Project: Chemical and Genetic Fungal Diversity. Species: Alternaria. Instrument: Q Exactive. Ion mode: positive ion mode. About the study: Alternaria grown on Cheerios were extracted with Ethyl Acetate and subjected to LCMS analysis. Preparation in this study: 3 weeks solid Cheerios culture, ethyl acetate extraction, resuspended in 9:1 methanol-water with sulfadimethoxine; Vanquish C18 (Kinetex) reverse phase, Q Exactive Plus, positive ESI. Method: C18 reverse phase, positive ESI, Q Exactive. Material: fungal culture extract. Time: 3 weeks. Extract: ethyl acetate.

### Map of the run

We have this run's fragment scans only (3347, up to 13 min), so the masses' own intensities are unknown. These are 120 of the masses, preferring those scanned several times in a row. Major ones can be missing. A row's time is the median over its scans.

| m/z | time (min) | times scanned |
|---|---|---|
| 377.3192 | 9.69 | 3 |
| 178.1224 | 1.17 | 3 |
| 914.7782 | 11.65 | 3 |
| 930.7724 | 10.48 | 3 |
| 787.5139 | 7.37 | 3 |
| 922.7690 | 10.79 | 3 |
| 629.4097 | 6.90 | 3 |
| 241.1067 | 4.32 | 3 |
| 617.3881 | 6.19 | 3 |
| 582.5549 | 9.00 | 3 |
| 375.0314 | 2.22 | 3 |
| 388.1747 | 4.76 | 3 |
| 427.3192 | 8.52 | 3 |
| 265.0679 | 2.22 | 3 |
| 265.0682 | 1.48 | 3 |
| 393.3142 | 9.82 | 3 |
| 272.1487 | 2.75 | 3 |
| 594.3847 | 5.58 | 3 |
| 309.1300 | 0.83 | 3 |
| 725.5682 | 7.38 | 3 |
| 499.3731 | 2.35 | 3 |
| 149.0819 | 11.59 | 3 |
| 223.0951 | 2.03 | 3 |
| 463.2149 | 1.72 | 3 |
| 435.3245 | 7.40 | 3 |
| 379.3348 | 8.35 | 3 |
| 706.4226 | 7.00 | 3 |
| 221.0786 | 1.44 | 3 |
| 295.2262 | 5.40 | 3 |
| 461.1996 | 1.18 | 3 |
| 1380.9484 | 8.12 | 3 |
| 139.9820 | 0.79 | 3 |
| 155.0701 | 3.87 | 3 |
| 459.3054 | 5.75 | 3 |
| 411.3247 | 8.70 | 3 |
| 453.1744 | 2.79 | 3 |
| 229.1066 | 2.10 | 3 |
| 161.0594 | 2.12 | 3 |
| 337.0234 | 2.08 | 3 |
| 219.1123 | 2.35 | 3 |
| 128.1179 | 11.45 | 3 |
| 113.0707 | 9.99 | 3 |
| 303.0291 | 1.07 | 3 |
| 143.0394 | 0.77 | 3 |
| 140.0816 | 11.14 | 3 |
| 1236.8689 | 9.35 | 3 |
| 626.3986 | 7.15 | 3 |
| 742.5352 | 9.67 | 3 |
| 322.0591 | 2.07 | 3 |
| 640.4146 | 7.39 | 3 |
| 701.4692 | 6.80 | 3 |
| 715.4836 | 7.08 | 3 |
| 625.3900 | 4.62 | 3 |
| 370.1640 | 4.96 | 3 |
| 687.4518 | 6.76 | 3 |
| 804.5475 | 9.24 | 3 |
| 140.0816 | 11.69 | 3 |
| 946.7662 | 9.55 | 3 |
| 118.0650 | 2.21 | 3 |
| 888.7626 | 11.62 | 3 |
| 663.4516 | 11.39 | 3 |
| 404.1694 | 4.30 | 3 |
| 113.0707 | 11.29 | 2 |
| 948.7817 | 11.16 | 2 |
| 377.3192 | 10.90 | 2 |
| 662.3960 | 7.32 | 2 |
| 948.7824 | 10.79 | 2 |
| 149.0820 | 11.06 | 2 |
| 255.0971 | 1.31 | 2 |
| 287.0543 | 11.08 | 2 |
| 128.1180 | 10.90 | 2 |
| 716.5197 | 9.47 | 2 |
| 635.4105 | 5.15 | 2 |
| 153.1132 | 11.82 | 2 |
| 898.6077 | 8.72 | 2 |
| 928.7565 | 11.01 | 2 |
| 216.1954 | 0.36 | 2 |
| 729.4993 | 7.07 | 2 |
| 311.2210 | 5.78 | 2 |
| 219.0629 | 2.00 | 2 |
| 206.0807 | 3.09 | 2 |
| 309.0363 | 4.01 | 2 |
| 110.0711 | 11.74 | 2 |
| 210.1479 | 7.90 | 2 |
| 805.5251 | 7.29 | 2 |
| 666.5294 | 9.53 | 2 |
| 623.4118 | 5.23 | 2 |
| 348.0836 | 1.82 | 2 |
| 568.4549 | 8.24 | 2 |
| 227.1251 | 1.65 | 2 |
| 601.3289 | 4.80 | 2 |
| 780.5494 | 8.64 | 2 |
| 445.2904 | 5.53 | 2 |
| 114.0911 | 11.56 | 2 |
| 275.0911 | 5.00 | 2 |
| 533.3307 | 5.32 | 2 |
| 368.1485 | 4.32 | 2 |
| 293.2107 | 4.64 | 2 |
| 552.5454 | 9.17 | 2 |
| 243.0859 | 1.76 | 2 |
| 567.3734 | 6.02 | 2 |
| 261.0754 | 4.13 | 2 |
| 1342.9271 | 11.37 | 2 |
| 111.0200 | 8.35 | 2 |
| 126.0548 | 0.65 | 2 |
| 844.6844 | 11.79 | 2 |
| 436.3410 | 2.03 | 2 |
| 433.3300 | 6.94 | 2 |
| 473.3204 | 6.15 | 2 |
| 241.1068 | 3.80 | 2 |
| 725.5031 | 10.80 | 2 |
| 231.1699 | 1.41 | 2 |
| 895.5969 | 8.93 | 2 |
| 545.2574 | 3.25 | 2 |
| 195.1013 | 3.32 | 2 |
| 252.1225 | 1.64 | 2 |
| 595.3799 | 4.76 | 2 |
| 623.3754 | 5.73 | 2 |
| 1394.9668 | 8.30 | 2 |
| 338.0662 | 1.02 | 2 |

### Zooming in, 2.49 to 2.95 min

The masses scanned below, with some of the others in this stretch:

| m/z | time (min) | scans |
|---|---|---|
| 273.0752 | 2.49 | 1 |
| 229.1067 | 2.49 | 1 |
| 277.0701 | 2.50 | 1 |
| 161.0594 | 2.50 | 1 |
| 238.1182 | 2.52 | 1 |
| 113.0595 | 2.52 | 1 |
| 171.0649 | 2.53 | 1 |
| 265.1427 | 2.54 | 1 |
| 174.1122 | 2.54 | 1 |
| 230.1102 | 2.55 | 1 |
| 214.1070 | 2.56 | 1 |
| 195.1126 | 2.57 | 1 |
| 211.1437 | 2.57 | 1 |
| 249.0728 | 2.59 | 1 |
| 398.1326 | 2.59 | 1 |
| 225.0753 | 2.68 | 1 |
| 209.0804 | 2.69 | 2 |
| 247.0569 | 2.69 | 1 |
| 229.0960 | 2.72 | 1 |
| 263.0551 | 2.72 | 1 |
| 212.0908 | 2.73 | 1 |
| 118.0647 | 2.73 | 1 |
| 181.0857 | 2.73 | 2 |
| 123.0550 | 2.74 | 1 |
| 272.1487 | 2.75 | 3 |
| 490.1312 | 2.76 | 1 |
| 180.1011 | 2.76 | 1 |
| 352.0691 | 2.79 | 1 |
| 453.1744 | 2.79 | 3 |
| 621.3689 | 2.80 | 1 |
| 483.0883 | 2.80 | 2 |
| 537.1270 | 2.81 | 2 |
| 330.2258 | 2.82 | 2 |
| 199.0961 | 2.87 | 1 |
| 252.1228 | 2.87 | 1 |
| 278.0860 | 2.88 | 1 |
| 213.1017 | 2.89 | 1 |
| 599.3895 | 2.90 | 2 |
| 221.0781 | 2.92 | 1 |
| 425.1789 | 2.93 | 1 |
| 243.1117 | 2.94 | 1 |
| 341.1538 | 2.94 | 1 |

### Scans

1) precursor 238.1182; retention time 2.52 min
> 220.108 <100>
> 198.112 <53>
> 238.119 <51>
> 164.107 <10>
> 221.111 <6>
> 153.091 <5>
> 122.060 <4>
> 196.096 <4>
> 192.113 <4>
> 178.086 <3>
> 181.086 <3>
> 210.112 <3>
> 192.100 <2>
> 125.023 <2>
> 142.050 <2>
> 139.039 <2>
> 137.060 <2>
Tentative composition C11H16N3O3+.
Peak assignments: 153.091 = C9H13O2+; 164.107 = C10H14NO+; 198.112 = C10H16NO3+; 220.108 = C11H14N3O2+; 238.119 = C11H16N3O3+ precursor

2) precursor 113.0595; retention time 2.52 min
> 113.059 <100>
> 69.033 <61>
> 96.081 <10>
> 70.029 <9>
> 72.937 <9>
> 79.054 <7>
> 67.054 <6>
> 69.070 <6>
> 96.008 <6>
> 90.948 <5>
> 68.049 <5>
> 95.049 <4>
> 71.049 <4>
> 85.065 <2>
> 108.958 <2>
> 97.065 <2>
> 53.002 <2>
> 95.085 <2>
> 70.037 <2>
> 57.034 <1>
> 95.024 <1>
The ion is C6H9O2+.
Candidates for C6H10O3 [M+H-H2O]+, with the chance of each: (Hydroxyethyl)methacrylate, C=C(C)C(=O)OCCO: 0.14; none of these: 0.86
Peak assignments: 67.054 = C5H7+; 69.033 = C4H5O+; 69.070 = C5H9+; 71.049 = C4H7O+; 95.049 = C6H7O+; 113.059 = C6H9O2+ precursor

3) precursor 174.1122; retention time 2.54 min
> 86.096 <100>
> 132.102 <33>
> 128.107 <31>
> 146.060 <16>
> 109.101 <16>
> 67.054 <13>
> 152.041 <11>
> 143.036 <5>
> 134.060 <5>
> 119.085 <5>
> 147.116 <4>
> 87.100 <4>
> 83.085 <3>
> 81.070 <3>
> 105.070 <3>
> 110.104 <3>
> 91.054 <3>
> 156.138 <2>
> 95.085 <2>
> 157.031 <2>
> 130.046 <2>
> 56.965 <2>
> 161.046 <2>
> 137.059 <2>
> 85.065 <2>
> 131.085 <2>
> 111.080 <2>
C8H15NO3, [M+H]+: N-acetyl-l-leucine or an isomer (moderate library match). C(CC(C)C)(NC(C)=O)C(=O)O Alternative with the same formula: N-Acetyl-D-allo-isoleucine (CCC(C)C(N=C(C)O)C(=O)O).
Peak assignments: 86.096 = C5H12N+; 128.107 = C7H14NO+; 132.102 = C6H14NO2+

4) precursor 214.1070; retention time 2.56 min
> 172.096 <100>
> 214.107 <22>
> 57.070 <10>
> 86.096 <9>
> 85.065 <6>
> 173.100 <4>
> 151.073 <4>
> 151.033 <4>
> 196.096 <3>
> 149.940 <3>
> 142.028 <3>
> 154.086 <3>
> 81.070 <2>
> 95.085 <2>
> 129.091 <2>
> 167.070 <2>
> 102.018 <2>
The ion is C10H16NO4+.
Peak assignments: 57.070 = C4H9+; 85.065 = C5H9O+; 86.096 = C5H12N+; 172.096 = C8H14NO3+; 214.107 = C10H16NO4+ precursor

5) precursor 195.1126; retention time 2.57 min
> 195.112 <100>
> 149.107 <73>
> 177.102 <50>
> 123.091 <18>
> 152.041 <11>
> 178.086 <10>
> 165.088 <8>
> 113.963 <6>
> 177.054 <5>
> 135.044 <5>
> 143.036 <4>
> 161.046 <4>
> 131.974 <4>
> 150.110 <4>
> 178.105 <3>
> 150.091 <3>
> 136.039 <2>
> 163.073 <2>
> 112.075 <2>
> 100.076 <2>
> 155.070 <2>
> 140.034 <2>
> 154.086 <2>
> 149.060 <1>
The ion is C10H15N2O2+.
Candidates for C10H14N2O2 [M+H]+, with the chance of each: 3-ethyl-4-(1H-imidazol-5-ylmethyl)oxolan-2-one, CCC1C(=O)OCC1Cc1cnc[nH]1: 0.11; Laccarin, CC(O)=C1C(O)=NC2C1=NCCC2C: 0.07; 3-(4,5,6,7-tetrahydro-1H-benzimidazol-2-yl)propanoic acid, O=C(O)CCc1nc2c([nH]1)CCCC2: 0.04; none of these: 0.78
Peak assignments: 123.091 = C7H11N2+; 135.044 = C8H7O2+; 149.107 = C9H13N2+; 150.091 = C9H12NO+; 177.102 = C10H13N2O+; 178.086 = C10H12NO2+; 195.112 = C10H15N2O2+ precursor

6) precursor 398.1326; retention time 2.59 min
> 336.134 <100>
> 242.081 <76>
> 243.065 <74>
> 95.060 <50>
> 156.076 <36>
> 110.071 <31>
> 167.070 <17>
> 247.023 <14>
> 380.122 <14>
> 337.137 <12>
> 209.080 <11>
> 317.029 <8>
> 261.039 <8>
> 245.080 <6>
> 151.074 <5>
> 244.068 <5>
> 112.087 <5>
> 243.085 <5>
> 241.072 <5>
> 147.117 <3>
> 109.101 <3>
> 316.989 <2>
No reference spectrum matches. Formula candidates: C18H19F3N3O4+ 0.49; C18H22F2N3O3S+ 0.43. Losses from the precursor: H2O to 380.122. Small ions: 156.076 C6H10N3O2+, 110.071 C5H8N3+, 95.060 C5H7N2+.

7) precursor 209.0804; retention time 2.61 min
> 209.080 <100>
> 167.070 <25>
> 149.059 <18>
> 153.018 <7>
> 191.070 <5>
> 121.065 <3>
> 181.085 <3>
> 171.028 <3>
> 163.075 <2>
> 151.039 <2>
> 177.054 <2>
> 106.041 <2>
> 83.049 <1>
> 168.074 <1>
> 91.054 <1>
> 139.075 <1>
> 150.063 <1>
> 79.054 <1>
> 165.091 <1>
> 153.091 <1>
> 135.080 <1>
The ion is C11H13O4+.
Peak assignments: 83.049 = C5H7O+; 91.054 = C7H7+; 121.065 = C8H9O+; 139.075 = C8H11O2+; 149.059 = C9H9O2+; 151.039 = C8H7O3+; 153.018 = C7H5O4+; 163.075 = C10H11O2+; 167.070 = C9H11O3+; 177.054 = C10H9O3+; 181.085 = C10H13O3+; 191.070 = C11H11O3+; 209.080 = C11H13O4+ precursor

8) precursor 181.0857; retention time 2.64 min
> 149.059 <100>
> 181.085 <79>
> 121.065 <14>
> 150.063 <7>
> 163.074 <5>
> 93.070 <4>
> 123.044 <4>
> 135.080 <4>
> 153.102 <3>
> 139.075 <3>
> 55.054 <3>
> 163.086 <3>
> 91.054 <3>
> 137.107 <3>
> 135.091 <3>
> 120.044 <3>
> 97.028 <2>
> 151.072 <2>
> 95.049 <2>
The ion is C10H13O3+.
Peak assignments: 93.070 = C7H9+; 121.065 = C8H9O+; 149.059 = C9H9O2+; 163.074 = C10H11O2+; 181.085 = C10H13O3+ precursor

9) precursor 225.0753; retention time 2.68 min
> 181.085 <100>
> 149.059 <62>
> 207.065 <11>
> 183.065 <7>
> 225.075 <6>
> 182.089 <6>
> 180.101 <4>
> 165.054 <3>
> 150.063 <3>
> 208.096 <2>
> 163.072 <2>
Likely formula C11H12O5 ([M+H]+, ion C11H13O5+).
Peak assignments: 149.059 = C9H9O2+; 181.085 = C10H13O3+; 183.065 = C9H11O4+; 207.065 = C11H11O4+; 225.075 = C11H13O5+ precursor

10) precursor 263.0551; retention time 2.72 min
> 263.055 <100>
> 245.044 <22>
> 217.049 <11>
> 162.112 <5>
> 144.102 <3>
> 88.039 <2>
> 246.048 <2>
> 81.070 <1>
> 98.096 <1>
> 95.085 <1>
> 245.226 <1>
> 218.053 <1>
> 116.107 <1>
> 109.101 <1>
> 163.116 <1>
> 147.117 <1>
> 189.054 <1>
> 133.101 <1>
Tentative composition C13H11O6+. A better scan would help confirm this.
Peak assignments: 217.049 = C12H9O4+; 245.044 = C13H9O5+; 263.055 = C13H11O6+ precursor

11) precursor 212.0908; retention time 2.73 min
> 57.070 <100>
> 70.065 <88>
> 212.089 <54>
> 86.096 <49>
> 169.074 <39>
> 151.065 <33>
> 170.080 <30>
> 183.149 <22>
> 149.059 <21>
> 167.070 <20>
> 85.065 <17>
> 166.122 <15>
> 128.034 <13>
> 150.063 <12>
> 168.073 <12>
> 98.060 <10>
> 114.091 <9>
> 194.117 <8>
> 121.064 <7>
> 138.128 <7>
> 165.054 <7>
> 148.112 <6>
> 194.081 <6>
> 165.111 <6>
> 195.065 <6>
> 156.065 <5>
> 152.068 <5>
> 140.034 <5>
Tentative composition C10H14NO4+.
Peak assignments: 57.070 = C4H9+; 70.065 = C4H8N+; 85.065 = C5H9O+; 98.060 = C5H8NO+; 114.091 = C6H12NO+; 121.064 = C8H9O+; 128.034 = C5H6NO3+; 140.034 = C6H6NO3+; 149.059 = C9H9O2+; 156.065 = C7H10NO3+; 165.054 = C9H9O3+; 167.070 = C9H11O3+; 170.080 = C8H12NO3+; 194.081 = C10H12NO3+; 195.065 = C10H11O4+; 212.089 = C10H14NO4+ precursor

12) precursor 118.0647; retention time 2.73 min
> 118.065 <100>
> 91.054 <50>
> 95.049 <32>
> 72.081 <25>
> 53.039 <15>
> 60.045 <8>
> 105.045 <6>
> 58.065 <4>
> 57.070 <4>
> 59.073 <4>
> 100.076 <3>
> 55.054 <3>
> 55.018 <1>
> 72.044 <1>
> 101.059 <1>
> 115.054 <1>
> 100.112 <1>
Tentative composition C8H8N+.

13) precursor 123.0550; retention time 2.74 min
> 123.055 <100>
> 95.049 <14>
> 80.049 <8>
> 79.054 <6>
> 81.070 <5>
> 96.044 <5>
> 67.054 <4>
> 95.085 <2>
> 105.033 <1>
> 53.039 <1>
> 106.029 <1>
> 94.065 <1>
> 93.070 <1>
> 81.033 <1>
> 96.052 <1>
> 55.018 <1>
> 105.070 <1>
The ion is C6H7N2O+.

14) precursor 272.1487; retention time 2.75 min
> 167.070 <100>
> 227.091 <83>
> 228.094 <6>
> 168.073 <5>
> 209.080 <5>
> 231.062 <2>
Tentative composition C13H22NO5+.
Peak assignments: 167.070 = C9H11O3+; 209.080 = C11H13O4+; 227.091 = C11H15O5+

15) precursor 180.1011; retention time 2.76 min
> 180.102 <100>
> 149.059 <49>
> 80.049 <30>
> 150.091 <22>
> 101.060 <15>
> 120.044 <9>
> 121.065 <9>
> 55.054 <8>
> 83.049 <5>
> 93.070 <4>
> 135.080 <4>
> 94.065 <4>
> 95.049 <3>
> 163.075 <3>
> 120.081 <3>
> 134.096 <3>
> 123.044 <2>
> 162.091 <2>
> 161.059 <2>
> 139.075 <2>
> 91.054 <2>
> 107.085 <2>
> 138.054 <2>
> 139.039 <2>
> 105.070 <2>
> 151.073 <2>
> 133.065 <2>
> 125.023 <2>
The ion is C10H14NO2+.
Peak assignments: 55.054 = C4H7+; 80.049 = C5H6N+; 83.049 = C5H7O+; 93.070 = C7H9+; 94.065 = C6H8N+; 95.049 = C6H7O+; 101.060 = C5H9O2+; 120.044 = C7H6NO+; 120.081 = C8H10N+; 121.065 = C8H9O+; 123.044 = C7H7O2+; 134.096 = C9H12N+; 135.080 = C9H11O+; 139.075 = C8H11O2+; 149.059 = C9H9O2+; 150.091 = C9H12NO+; 162.091 = C10H12NO+; 163.075 = C10H11O2+; 180.102 = C10H14NO2+ precursor

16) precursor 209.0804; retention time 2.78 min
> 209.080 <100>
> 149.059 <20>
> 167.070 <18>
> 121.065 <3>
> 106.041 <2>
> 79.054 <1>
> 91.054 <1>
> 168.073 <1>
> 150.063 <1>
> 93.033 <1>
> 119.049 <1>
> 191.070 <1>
The ion is C11H13O4+.
Peak assignments: 79.054 = C6H7+; 91.054 = C7H7+; 106.041 = C7H6O+•; 121.065 = C8H9O+; 149.059 = C9H9O2+; 167.070 = C9H11O3+; 209.080 = C11H13O4+ precursor

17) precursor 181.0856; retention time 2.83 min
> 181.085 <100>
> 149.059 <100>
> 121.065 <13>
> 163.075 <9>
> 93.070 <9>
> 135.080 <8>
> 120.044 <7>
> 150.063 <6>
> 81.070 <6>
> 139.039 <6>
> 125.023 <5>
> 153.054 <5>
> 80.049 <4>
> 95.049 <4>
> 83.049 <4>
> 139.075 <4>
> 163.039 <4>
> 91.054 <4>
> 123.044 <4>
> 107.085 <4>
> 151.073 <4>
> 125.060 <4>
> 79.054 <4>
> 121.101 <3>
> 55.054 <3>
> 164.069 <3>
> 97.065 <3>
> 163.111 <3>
The ion is C10H13O3+.
Peak assignments: 81.070 = C6H9+; 83.049 = C5H7O+; 91.054 = C7H7+; 93.070 = C7H9+; 95.049 = C6H7O+; 121.065 = C8H9O+; 125.023 = C6H5O3+; 135.080 = C9H11O+; 139.039 = C7H7O3+; 139.075 = C8H11O2+; 149.059 = C9H9O2+; 153.054 = C8H9O3+; 163.075 = C10H11O2+; 181.085 = C10H13O3+ precursor

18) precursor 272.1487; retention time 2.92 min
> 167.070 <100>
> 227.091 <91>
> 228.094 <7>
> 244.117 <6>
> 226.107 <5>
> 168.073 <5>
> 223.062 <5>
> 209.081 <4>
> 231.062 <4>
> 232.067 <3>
Tentative composition C13H22NO5+.
Peak assignments: 167.070 = C9H11O3+; 226.107 = C11H16NO4+; 227.091 = C11H15O5+; 244.117 = C11H18NO5+

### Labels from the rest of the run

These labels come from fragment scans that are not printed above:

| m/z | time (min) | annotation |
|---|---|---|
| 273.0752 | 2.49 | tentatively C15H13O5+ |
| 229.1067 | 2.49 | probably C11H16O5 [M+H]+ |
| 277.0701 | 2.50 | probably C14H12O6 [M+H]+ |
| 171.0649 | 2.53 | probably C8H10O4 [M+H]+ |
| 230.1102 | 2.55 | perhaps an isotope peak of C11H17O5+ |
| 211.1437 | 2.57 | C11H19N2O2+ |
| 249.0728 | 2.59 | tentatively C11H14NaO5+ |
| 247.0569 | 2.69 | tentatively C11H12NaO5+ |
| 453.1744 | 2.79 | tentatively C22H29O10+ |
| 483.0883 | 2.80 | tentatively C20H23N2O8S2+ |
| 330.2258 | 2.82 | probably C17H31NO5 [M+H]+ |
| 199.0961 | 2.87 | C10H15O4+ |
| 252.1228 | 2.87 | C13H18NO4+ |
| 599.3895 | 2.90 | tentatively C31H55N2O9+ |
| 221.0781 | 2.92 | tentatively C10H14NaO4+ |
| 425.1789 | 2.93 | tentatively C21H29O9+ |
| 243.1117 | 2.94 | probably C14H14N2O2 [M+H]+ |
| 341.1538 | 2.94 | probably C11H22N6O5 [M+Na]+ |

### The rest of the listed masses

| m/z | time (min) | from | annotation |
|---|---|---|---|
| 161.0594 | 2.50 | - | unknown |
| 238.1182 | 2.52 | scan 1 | tentatively C11H16N3O3+ |
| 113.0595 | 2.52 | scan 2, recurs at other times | C6H9O2+ (perhaps background, or a peak's tail) |
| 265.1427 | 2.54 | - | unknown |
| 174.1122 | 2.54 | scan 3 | tentatively N-acetyl-l-leucine or an isomer, C8H15NO3 [M+H]+ |
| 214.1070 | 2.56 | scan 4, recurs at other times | C10H16NO4+ (perhaps background, or a peak's tail) |
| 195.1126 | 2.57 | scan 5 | C10H15N2O2+ |
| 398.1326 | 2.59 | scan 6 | unknown |
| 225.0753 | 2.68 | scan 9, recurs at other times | probably C11H12O5 [M+H]+ (perhaps background, or a peak's tail) |
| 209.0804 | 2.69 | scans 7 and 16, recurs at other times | C11H13O4+ (perhaps background, or a peak's tail) |
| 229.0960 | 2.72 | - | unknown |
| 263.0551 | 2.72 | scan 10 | tentatively C13H11O6+ |
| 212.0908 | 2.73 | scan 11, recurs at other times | tentatively C10H14NO4+ (perhaps background, or a peak's tail) |
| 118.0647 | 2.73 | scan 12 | tentatively C8H8N+ |
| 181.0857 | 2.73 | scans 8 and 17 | C10H13O3+ |
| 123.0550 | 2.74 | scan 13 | probably C6H7N2O+ |
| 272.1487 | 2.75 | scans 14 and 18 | tentatively C13H22NO5+ |
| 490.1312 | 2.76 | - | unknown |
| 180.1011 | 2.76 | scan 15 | C10H14NO2+ |
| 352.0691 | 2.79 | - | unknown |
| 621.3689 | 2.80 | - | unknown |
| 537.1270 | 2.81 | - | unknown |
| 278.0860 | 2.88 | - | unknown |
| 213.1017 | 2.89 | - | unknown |